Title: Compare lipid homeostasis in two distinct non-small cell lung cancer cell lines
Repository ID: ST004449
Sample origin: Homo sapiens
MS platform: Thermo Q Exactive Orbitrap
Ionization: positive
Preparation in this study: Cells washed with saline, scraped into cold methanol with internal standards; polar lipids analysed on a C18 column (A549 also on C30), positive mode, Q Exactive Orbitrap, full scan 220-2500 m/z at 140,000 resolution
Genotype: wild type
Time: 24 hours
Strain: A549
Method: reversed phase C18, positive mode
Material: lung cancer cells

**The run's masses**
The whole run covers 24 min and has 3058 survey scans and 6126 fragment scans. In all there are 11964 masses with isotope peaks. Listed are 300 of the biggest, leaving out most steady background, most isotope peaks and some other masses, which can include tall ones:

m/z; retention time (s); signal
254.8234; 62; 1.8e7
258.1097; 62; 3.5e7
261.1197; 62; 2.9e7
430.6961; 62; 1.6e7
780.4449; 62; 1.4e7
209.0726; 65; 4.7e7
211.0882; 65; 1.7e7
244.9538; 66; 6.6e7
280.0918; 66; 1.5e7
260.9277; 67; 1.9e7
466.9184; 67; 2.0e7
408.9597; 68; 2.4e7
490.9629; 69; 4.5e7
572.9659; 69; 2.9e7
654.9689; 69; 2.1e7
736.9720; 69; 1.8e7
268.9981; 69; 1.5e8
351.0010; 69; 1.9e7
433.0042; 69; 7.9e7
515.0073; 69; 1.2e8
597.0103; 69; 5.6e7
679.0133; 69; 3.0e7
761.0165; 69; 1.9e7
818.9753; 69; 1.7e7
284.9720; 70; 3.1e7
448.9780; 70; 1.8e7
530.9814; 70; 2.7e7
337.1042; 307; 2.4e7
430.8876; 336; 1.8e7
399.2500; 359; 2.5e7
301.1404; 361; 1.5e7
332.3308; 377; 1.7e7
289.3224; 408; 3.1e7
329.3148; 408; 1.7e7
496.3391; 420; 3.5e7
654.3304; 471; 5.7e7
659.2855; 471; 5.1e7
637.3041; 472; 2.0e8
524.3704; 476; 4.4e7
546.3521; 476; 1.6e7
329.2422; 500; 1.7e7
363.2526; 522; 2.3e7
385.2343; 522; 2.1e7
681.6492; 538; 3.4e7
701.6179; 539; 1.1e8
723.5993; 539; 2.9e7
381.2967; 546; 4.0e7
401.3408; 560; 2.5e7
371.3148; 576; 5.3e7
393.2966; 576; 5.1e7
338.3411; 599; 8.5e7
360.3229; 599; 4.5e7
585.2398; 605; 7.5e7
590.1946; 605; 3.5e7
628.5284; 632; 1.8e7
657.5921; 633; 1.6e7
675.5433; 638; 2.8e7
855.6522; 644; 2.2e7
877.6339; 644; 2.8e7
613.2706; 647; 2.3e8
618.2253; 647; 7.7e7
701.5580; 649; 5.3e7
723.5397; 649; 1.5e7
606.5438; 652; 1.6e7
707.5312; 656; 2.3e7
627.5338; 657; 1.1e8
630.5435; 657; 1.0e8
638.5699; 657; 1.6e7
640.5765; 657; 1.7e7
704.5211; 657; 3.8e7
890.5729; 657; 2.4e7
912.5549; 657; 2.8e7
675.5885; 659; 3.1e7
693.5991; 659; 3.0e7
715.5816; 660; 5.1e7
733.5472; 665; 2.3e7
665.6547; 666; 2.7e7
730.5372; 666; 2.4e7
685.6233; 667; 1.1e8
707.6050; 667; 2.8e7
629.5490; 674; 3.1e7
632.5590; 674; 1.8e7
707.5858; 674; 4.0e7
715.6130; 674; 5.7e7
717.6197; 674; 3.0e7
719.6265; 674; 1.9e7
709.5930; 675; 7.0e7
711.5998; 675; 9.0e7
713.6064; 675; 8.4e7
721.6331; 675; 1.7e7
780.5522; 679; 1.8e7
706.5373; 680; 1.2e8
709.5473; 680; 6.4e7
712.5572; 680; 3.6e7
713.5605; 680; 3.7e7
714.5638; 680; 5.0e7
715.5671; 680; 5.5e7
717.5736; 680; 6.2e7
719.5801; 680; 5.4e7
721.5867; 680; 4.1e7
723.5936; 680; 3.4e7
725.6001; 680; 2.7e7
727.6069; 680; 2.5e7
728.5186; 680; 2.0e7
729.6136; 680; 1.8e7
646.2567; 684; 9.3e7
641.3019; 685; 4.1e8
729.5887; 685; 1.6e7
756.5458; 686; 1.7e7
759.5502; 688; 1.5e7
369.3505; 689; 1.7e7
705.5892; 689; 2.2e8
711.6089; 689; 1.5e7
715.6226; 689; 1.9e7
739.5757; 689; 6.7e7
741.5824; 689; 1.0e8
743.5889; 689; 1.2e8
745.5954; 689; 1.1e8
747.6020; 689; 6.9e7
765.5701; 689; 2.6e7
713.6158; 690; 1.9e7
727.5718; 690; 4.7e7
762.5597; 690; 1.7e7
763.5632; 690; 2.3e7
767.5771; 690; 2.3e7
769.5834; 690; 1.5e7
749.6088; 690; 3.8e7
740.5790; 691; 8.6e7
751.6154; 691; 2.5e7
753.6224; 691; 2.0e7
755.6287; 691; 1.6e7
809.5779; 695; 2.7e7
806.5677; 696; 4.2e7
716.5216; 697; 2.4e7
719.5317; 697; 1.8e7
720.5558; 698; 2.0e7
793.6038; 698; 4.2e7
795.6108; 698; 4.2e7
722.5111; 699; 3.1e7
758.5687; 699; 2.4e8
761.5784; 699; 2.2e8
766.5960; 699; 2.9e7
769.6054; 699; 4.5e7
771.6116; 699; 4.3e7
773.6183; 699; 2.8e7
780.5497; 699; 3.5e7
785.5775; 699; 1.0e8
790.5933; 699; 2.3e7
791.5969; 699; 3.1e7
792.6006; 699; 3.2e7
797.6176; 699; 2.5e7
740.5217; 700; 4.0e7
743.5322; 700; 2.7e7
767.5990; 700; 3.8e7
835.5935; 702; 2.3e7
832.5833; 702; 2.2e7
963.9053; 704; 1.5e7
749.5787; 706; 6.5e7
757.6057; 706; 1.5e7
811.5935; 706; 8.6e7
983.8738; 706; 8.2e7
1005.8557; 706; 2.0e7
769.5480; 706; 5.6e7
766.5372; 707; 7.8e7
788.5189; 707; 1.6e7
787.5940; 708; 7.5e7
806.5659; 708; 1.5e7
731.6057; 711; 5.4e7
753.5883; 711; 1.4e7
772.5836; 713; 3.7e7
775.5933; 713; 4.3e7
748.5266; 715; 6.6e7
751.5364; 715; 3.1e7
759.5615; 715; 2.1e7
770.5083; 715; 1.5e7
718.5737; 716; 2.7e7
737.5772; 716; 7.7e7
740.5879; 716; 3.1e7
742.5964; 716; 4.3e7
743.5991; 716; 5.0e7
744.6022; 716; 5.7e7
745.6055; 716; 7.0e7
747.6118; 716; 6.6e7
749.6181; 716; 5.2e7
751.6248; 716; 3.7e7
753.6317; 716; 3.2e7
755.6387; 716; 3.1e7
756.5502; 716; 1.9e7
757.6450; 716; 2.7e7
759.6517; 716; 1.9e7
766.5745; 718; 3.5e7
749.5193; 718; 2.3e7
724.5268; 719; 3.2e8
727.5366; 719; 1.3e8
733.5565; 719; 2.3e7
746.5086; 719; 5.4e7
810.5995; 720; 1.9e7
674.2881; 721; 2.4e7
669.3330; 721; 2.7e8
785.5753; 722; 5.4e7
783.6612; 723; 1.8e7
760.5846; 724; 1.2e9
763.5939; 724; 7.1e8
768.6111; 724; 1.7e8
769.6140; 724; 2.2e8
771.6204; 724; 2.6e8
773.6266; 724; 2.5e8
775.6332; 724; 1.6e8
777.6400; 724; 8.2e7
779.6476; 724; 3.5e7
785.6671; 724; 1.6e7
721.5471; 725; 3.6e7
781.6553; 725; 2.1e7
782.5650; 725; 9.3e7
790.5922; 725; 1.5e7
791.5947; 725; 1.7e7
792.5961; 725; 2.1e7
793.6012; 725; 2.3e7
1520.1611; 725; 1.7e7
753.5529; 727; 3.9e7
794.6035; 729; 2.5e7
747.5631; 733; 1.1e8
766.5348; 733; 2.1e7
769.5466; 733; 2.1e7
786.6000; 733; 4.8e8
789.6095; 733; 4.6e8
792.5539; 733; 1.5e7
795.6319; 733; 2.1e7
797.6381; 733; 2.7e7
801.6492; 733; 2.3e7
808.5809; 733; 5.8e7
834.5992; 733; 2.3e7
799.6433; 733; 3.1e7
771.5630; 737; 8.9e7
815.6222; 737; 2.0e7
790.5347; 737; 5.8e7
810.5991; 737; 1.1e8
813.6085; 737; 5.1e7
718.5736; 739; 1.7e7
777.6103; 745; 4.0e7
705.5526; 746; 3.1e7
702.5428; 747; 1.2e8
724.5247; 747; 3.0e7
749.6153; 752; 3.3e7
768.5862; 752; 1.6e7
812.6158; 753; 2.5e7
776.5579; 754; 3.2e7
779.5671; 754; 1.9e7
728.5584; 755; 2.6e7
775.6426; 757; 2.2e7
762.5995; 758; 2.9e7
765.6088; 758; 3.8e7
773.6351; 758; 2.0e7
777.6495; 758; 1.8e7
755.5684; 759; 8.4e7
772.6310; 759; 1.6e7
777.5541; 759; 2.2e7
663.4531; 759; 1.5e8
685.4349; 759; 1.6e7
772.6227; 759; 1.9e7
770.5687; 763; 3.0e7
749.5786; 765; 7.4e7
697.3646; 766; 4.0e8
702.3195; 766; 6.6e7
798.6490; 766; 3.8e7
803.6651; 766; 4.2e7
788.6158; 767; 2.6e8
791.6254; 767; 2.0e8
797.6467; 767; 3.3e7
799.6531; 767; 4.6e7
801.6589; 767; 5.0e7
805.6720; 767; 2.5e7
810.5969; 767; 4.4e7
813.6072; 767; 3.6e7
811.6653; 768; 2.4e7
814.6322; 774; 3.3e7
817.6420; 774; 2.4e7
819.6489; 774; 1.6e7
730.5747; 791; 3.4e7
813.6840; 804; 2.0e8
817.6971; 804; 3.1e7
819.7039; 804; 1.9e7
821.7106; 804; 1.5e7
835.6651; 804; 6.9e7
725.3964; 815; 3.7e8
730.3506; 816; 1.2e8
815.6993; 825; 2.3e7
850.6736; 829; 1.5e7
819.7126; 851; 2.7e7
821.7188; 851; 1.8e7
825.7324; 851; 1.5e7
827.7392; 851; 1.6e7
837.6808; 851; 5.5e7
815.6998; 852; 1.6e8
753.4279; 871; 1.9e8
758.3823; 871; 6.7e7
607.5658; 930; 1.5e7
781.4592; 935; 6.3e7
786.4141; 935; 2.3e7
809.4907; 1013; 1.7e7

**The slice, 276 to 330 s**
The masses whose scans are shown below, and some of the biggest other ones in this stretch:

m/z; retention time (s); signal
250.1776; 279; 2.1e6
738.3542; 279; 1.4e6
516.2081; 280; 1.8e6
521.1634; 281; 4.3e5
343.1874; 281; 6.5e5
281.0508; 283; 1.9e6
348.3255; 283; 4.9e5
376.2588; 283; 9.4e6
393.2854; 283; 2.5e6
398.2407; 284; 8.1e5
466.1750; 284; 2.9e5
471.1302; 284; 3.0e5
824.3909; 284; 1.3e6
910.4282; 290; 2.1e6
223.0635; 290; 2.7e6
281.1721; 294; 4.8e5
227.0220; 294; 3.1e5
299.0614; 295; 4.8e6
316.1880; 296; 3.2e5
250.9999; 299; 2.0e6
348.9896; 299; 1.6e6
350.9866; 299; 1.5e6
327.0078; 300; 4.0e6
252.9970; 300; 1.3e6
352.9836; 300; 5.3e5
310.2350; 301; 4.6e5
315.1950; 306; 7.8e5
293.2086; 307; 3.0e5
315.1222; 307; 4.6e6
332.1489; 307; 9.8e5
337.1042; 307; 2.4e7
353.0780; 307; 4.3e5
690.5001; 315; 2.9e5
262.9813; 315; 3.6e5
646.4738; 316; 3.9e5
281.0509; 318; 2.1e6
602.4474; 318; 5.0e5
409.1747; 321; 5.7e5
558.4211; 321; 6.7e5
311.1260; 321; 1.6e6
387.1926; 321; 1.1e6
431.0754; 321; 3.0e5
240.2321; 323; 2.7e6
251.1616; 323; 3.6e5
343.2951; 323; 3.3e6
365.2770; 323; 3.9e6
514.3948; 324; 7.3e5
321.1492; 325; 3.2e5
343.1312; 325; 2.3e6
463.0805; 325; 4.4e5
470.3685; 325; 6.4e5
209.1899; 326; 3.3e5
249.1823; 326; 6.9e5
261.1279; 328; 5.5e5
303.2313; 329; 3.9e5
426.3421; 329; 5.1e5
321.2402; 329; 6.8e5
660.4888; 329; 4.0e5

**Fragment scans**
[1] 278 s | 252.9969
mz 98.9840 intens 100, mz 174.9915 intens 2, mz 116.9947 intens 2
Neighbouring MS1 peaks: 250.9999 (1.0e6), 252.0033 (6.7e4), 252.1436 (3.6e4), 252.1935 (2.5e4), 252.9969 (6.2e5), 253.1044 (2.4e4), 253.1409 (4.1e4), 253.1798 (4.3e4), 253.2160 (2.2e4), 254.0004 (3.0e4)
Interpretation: Reads as inorganic or metal-containing ion. A better scan would help confirm this. Estimated probability 0.78.

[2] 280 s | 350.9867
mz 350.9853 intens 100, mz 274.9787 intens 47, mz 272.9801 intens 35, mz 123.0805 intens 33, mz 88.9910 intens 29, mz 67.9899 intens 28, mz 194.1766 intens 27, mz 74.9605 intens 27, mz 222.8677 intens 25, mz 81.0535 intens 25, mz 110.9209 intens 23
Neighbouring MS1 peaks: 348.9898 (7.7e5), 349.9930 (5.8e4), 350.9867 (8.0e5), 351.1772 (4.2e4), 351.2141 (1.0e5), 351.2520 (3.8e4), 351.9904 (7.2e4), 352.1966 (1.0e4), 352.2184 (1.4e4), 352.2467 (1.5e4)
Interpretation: Best ion formula, uncertain: C9H18Cl3NaO4P+. What was isolated is the M+2 isotope of that ion.

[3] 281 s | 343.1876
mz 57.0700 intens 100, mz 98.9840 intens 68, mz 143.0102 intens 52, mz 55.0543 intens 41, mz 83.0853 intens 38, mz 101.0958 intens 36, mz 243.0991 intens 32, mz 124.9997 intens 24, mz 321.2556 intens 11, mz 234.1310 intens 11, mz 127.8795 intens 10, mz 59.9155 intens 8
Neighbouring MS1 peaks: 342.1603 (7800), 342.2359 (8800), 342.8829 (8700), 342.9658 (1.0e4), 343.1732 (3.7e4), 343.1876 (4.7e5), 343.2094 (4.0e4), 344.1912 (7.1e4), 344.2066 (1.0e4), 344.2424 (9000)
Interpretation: Likely formula C14H31O7P ([M+H]+, ion C14H32O7P+). Estimated probability 0.95. Class: Organic phosphoric acids and derivatives.
Peaks:
  243.0991 C8H20O6P+
  143.0102 C2H8O5P+
  124.9997 C2H6O4P+
  101.0958 C6H13O+
  98.9840 H4O4P+
  83.0853 C6H11+
  57.0700 C4H9+
  55.0543 C4H7+

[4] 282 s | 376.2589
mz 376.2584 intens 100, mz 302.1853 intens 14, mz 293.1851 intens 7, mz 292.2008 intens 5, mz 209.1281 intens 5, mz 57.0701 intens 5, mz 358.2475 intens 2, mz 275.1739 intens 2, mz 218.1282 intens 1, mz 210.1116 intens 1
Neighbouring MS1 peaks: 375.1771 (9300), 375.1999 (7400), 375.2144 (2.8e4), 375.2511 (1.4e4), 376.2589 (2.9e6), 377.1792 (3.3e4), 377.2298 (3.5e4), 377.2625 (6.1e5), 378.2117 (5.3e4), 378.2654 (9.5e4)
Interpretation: Ion formula C21H34N3O3+; adduct and structure open. Estimated probability 0.93.
Peaks:
  376.2584 C21H34N3O3+ (precursor)
  358.2475 C21H32N3O2+
  302.1853 C17H24N3O2+
  293.1851 C16H25N2O3+
  292.2008 C16H26N3O2+
  275.1739 C16H23N2O2+
  218.1282 C12H16N3O+
  209.1281 C11H17N2O2+
  57.0701 C4H9+

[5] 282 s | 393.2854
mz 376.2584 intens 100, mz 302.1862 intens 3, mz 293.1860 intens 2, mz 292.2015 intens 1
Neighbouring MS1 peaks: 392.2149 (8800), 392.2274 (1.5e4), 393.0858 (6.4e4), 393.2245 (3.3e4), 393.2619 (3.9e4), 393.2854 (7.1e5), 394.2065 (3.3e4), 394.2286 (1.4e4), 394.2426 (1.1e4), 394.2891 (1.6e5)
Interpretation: Comes out with scan 4, and together they fit one molecule, C21H33N3O3, as [M+H]+ there and [M+NH4]+ here. That would make the ion C21H37N4O3+.
Candidates for C21H33N3O3 [M+NH4]+, with the chance of each:
  CC(C)(C)C(=O)Nc1cc(NC(=O)C(C)(C)C)cc(NC(=O)C(C)(C)C)c1 (50%)
  not listed (50%)
Peaks:
  376.2584 C21H34N3O3+

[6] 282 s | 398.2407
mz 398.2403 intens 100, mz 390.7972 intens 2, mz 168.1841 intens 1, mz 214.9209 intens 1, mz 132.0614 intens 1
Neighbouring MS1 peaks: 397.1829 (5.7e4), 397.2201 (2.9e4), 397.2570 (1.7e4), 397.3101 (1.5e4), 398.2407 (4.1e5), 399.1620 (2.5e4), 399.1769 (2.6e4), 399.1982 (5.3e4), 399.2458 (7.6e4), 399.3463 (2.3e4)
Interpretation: Comes out with scan 4, and together they fit one molecule, C21H33N3O3, as [M+H]+ there and [M+Na]+ here. The ion is then C21H33N3NaO3+.

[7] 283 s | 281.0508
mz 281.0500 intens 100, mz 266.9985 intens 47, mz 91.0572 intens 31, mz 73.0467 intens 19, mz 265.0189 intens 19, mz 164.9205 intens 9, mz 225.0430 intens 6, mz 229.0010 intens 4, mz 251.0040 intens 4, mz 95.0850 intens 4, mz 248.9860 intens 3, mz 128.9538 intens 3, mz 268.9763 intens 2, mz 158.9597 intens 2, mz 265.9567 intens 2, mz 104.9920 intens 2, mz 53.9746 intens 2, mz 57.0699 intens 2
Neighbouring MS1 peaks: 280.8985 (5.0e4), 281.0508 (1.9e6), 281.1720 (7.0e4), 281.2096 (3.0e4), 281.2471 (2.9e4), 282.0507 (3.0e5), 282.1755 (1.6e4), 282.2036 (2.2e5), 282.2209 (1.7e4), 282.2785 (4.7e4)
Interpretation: Reads as siloxane background ion. Estimated probability 0.95.

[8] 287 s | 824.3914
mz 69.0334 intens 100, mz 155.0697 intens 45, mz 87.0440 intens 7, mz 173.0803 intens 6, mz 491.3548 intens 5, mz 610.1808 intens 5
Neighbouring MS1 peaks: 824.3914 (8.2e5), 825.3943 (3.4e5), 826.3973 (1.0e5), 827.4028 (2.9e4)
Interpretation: Low-mass fragments fit 155.0697 C8H11O3+, 87.0440 C4H7O2+, 69.0334 C4H5O+. Formula: undetermined. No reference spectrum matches.

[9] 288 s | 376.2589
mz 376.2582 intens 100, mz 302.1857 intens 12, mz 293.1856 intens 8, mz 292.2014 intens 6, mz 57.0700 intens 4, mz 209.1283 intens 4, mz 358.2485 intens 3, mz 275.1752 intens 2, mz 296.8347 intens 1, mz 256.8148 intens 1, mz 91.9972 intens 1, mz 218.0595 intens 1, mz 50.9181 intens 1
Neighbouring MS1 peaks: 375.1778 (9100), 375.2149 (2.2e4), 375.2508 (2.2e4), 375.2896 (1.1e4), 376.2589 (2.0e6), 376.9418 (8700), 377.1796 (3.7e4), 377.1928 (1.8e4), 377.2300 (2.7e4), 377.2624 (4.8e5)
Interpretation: Ion formula C21H34N3O3+; adduct and structure open. Estimated probability 0.93.
Peaks:
  376.2582 C21H34N3O3+ (precursor)
  358.2485 C21H32N3O2+
  302.1857 C17H24N3O2+
  293.1856 C16H25N2O3+
  292.2014 C16H26N3O2+
  275.1752 C16H23N2O2+
  209.1283 C11H17N2O2+
  57.0700 C4H9+

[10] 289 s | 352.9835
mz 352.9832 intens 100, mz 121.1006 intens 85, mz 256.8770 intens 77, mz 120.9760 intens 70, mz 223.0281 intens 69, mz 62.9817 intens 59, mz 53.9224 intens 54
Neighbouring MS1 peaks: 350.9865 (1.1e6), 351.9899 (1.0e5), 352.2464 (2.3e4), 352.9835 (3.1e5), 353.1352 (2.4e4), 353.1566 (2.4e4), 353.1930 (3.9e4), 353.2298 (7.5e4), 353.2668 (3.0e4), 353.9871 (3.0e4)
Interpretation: Reads as inorganic or metal-containing ion. Estimated probability 0.65.

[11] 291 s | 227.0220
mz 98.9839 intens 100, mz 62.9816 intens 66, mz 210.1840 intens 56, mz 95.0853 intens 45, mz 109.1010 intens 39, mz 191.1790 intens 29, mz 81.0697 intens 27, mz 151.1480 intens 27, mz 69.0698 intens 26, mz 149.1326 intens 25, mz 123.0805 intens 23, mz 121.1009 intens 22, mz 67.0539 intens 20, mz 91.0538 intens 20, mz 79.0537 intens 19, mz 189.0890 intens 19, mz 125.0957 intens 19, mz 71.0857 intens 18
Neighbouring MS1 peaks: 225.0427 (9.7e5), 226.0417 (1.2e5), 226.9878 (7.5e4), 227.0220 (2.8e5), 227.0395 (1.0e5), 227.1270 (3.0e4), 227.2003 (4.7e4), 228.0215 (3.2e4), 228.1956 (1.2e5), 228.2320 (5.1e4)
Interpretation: Low-mass fragments fit 91.0538 C7H7+, 79.0537 C6H7+, 71.0857 C5H11+, 69.0698 C5H9+, 67.0539 C5H7+. Possible markers: 91.0538 (benzyl or tropylium). Formula: undetermined. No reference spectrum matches. The spectrum may be mixed.

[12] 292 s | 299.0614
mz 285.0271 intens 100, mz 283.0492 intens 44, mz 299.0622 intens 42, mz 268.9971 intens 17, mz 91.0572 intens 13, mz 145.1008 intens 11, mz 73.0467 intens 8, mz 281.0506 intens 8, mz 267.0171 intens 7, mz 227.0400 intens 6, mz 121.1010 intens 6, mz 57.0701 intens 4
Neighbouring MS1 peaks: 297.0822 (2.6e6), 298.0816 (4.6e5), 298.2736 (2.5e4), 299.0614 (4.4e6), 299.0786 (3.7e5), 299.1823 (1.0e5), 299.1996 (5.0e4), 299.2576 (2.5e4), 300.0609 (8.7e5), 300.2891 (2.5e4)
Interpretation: Formula: undetermined. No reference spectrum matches.

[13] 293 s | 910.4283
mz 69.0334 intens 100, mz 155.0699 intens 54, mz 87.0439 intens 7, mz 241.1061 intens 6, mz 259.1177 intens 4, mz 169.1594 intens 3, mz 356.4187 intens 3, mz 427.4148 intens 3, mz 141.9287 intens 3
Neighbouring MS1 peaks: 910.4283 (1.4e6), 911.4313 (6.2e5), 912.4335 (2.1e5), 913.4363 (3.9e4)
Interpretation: Low-mass fragments fit 155.0699 C8H11O3+, 87.0439 C4H7O2+, 69.0334 C4H5O+. Formula: undetermined. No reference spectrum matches.

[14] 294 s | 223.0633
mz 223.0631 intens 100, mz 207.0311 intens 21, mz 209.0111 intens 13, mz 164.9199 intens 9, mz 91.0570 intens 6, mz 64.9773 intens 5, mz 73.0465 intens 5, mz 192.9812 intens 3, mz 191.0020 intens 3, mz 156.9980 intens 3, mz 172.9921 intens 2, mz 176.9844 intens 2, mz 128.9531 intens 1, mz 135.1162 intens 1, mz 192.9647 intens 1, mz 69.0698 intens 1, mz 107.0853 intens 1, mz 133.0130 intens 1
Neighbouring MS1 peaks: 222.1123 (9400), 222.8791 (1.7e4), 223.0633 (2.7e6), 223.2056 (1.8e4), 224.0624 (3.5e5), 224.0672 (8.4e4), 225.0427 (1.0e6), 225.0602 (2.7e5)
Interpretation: Reads as siloxane background ion. Estimated probability 0.95.

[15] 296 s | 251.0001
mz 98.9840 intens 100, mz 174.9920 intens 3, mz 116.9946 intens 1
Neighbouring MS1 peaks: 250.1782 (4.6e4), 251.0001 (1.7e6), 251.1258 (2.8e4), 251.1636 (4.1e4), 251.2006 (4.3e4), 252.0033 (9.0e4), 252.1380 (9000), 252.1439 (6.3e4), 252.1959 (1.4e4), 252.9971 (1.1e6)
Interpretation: [M+H]+ of C6H13Cl2O4P; best candidate, uncertain: Bis-(1-chloro-2-propyl) phosphate, CC(CCl)OP(=O)(O)OC(C)CCl. Estimated probability 0.51. Class: Organic phosphoric acids and derivatives.
Candidates for C6H13Cl2O4P [M+H]+, with the chance of each:
  Bis-(1-chloro-2-propyl) phosphate, CC(CCl)OP(=O)(O)OC(C)CCl (51%)
  not listed (49%)

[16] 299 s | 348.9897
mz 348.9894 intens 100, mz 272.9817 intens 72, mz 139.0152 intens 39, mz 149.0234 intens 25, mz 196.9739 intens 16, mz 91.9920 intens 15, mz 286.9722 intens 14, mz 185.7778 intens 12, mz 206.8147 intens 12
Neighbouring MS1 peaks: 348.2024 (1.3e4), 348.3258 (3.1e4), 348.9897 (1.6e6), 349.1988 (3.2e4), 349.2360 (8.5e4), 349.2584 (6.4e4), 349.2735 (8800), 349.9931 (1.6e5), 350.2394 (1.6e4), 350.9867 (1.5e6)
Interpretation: Best ion formula, uncertain: C9H18Cl3NaO4P+. A better scan would help confirm this.

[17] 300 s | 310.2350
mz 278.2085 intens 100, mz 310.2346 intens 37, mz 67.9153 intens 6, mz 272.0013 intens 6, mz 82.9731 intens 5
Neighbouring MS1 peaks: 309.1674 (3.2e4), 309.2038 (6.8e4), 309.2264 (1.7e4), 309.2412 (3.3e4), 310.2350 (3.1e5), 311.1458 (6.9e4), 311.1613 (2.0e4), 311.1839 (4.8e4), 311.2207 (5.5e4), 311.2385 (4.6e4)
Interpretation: Best ion formula, uncertain: C16H33NNaO3+. Estimated probability 0.88.
Peaks:
  310.2346 C16H33NNaO3+ (precursor)
  278.2085 C15H29NNaO2+
  82.9731 CNaO3+

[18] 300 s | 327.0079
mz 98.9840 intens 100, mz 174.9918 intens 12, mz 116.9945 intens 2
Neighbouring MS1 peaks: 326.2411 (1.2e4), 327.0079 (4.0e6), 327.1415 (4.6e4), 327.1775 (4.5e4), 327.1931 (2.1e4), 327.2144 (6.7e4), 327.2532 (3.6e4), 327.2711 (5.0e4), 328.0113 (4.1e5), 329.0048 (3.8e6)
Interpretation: Best ion formula, uncertain: C9H19Cl3O4P+. Estimated probability 0.80.
Candidates for C9H18Cl3O4P [M+H]+, with the chance of each:
  Tris(2-chloropropyl) phosphate, CC(Cl)COP(=O)(OCC(C)Cl)OCC(C)Cl (38%)
  Tris(1-chloro-2-propyl)phosphate, CC(CCl)OP(=O)(OC(C)CCl)OC(C)CCl (17%)
  bis(1-chloropropan-2-yl) 2-chloropropyl phosphate, CC(Cl)COP(=O)(OC(C)CCl)OC(C)CCl (6%)
  1-chloropropan-2-yl bis(2-chloropropyl) phosphate, CC(Cl)COP(=O)(OCC(C)Cl)OC(C)CCl (4%)
  Tris(3-chloropropyl) phosphate, O=P(OCCCCl)(OCCCCl)OCCCCl (4%)
  not listed (31%)

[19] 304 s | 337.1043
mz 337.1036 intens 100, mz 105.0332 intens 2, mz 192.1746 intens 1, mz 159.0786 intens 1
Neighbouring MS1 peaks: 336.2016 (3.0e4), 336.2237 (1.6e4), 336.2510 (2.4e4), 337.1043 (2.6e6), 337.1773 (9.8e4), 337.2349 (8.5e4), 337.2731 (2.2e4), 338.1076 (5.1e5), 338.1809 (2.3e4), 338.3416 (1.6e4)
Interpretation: Likely Diethylene glycol dibenzoate, O=C(OCCOCCOC(=O)c1ccccc1)c1ccccc1 (C18H18O5, [M+Na]+). Another ion of the same compound would help confirm this. Estimated probability 0.83.
Peaks:
  337.1036 C18H18NaO5+ (precursor)
  159.0786 C9H12NaO+
  105.0332 C7H5O+ benzoyl

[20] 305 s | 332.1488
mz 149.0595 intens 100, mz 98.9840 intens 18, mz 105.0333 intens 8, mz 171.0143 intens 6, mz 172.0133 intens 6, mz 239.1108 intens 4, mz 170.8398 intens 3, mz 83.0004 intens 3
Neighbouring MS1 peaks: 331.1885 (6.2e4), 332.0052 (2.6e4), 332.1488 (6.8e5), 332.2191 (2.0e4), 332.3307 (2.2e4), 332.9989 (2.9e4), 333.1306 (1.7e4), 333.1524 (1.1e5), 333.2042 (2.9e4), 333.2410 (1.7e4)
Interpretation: Elutes with scan 19, and together they fit one molecule, C18H18O5, as [M+Na]+ there and [M+NH4]+ here. [M+NH4]+ of C18H18O5: Diethylene glycol dibenzoate, O=C(OCCOCCOC(=O)c1ccccc1)c1ccccc1. Estimated probability 0.91.
Candidates for C18H18O5 [M+NH4]+, with the chance of each:
  Diethylene glycol dibenzoate, O=C(OCCOCCOC(=O)c1ccccc1)c1ccccc1 (91%)
  not listed (9%)
Peaks:
  149.0595 C9H9O2+
  105.0333 C7H5O+ benzoyl

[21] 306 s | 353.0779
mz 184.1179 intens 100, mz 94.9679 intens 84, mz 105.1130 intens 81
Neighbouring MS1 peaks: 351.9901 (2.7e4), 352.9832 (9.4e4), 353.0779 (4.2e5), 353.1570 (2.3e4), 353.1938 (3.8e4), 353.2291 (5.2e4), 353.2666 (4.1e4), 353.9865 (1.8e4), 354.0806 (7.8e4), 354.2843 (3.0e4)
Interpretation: Elutes with scan 19, and together they fit one molecule, C18H18O5, as [M+Na]+ there and [M+K]+ here. That would make the ion C18H18KO5+.

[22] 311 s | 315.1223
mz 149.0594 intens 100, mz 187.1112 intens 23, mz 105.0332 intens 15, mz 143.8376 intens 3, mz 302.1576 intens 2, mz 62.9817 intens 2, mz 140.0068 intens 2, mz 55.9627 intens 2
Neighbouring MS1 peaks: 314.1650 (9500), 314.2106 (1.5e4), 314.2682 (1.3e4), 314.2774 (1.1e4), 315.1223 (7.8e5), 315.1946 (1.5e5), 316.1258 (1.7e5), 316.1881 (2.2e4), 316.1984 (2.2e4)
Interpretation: Comes out with scan 19, and together they fit one molecule, C18H18O5, as [M+Na]+ there and [M+H]+ here. Likely Diethylene glycol dibenzoate, O=C(OCCOCCOC(=O)c1ccccc1)c1ccccc1 (C18H18O5, [M+H]+). Estimated probability 0.88.
Candidates for C18H18O5 [M+H]+, with the chance of each:
  Diethylene glycol dibenzoate, O=C(OCCOCCOC(=O)c1ccccc1)c1ccccc1 (88%)
  not listed (12%)
Peaks:
  187.1112 C13H15O+
  149.0594 C9H9O2+
  105.0332 C7H5O+ benzoyl

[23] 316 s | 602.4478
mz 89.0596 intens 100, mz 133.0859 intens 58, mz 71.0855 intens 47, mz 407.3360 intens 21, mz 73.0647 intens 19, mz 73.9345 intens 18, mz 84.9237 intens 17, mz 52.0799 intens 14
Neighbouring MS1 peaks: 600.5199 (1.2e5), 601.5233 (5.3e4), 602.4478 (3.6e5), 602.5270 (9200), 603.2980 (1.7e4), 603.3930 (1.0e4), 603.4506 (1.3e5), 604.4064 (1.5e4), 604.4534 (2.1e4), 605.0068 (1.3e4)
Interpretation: [M+NH4]+ of C29H60O11; best candidate, uncertain: CCCCCCCCCOCCOCCOCCOCCOCCOCCOCCOCCOCCOCCO. Estimated probability 0.54. Class: Organooxygen compounds.
Candidates for C29H60O11 [M+NH4]+, with the chance of each:
  CCCCCCCCCOCCOCCOCCOCCOCCOCCOCCOCCOCCOCCO (54%)
  not listed (46%)
Peaks:
  407.3360 C22H47O6+
  133.0859 C6H13O3+
  89.0596 C4H9O2+
  73.0647 C4H9O+
  71.0855 C5H11+

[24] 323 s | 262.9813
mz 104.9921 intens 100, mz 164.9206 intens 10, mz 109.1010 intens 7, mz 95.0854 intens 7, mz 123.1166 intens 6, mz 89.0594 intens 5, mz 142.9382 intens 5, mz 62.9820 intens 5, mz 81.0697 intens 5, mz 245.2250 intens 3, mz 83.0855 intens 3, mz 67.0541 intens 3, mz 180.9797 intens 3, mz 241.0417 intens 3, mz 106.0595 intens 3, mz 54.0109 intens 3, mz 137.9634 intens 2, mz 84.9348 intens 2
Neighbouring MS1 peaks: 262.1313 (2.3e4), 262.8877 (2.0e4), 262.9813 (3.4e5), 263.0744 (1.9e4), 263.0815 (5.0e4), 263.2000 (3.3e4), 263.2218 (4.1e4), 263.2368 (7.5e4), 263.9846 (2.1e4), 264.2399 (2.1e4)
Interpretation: Formula: undetermined. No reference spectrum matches.

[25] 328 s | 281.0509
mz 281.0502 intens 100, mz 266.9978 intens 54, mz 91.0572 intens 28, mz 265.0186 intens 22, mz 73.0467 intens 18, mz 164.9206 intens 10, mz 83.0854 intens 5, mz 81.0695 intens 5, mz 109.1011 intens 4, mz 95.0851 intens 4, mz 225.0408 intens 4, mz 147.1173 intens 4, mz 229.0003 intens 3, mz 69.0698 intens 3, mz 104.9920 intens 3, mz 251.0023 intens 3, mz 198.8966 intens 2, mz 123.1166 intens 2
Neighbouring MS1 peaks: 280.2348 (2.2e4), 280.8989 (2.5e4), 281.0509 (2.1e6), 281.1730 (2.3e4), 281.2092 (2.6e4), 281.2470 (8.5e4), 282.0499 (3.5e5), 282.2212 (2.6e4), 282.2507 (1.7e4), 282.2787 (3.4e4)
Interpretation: Reads as siloxane background ion. Estimated probability 0.95.

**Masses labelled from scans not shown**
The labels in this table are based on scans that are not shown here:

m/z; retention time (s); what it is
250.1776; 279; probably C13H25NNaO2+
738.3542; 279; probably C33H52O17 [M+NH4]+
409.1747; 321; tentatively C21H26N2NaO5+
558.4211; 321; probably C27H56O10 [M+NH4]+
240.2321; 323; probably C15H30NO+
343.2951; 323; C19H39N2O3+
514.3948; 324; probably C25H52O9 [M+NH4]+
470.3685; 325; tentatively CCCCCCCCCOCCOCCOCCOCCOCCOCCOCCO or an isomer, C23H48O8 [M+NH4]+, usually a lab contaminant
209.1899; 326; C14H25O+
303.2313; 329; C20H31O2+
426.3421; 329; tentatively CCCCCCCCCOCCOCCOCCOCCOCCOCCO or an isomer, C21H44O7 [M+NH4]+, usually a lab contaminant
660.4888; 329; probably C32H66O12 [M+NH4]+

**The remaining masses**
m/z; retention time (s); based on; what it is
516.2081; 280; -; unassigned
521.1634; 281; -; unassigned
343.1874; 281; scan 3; probably C14H31O7P [M+H]+
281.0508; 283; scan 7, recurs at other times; probably a siloxane background ion (perhaps background, or a peak's tail)
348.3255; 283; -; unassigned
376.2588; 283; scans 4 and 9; C21H34N3O3+, which with 398.2407 and 393.2854 fits [M+H]+ of C21H33N3O3
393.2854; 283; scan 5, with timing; probably [M+NH4]+ of the molecule that gives 376.2588 (C21H33N3O3)
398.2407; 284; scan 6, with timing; probably [M+Na]+ of the molecule that gives 376.2588 (C21H33N3O3)
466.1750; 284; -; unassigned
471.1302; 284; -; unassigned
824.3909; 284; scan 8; unassigned
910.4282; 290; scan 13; unassigned
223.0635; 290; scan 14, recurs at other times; probably a siloxane background ion (perhaps background, or a peak's tail)
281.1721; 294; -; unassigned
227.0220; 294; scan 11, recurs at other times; unassigned (perhaps background, or a peak's tail)
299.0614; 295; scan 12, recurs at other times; unassigned (perhaps background, or a peak's tail)
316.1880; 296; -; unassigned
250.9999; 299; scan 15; tentatively Bis-(1-chloro-2-propyl) phosphate, C6H13Cl2O4P [M+H]+, usually a lab contaminant
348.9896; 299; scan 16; tentatively C9H18Cl3NaO4P+
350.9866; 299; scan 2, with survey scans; probably an isotope peak of 348.9896
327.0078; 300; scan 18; tentatively C9H19Cl3O4P+
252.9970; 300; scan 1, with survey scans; probably an isotope peak of 250.9999
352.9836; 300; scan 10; probably an inorganic or metal-containing ion
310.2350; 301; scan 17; tentatively C16H33NNaO3+
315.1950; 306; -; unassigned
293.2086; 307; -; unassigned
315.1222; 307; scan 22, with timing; probably [M+H]+ of the molecule that gives 337.1042 (likely Diethylene glycol dibenzoate), usually a lab contaminant
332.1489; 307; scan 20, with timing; probably [M+NH4]+ of the molecule that gives 337.1042 (likely Diethylene glycol dibenzoate), usually a lab contaminant
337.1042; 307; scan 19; likely Diethylene glycol dibenzoate, C18H18O5 [M+Na]+, usually a lab contaminant
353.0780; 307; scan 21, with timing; probably [M+K]+ of the molecule that gives 337.1042 (likely Diethylene glycol dibenzoate), usually a lab contaminant
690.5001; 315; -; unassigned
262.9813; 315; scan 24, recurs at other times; unassigned (perhaps background, or a peak's tail)
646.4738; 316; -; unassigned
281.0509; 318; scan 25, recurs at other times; probably a siloxane background ion (perhaps background, or a peak's tail)
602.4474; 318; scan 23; tentatively CCCCCCCCCOCCOCCOCCOCCOCCOCCOCCOCCOCCOCCO, C29H60O11 [M+NH4]+, usually a lab contaminant
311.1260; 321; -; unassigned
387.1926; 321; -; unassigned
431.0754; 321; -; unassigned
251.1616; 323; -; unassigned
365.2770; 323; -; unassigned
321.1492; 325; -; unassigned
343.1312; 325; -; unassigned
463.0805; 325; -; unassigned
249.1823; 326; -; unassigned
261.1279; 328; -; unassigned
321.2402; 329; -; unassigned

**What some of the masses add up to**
- At 283 s, 3 masses probably come from one molecule, C21H33N3O3: 376.2588 [M+H]+, 398.2407 [M+Na]+ and 393.2854 [M+NH4]+.
- At 307 s, 4 masses probably come from one molecule, likely Diethylene glycol dibenzoate (C18H18O5), usually a lab contaminant: 337.1042 [M+Na]+, 315.1222 [M+H]+, 332.1489 [M+NH4]+ and 353.0780 [M+K]+.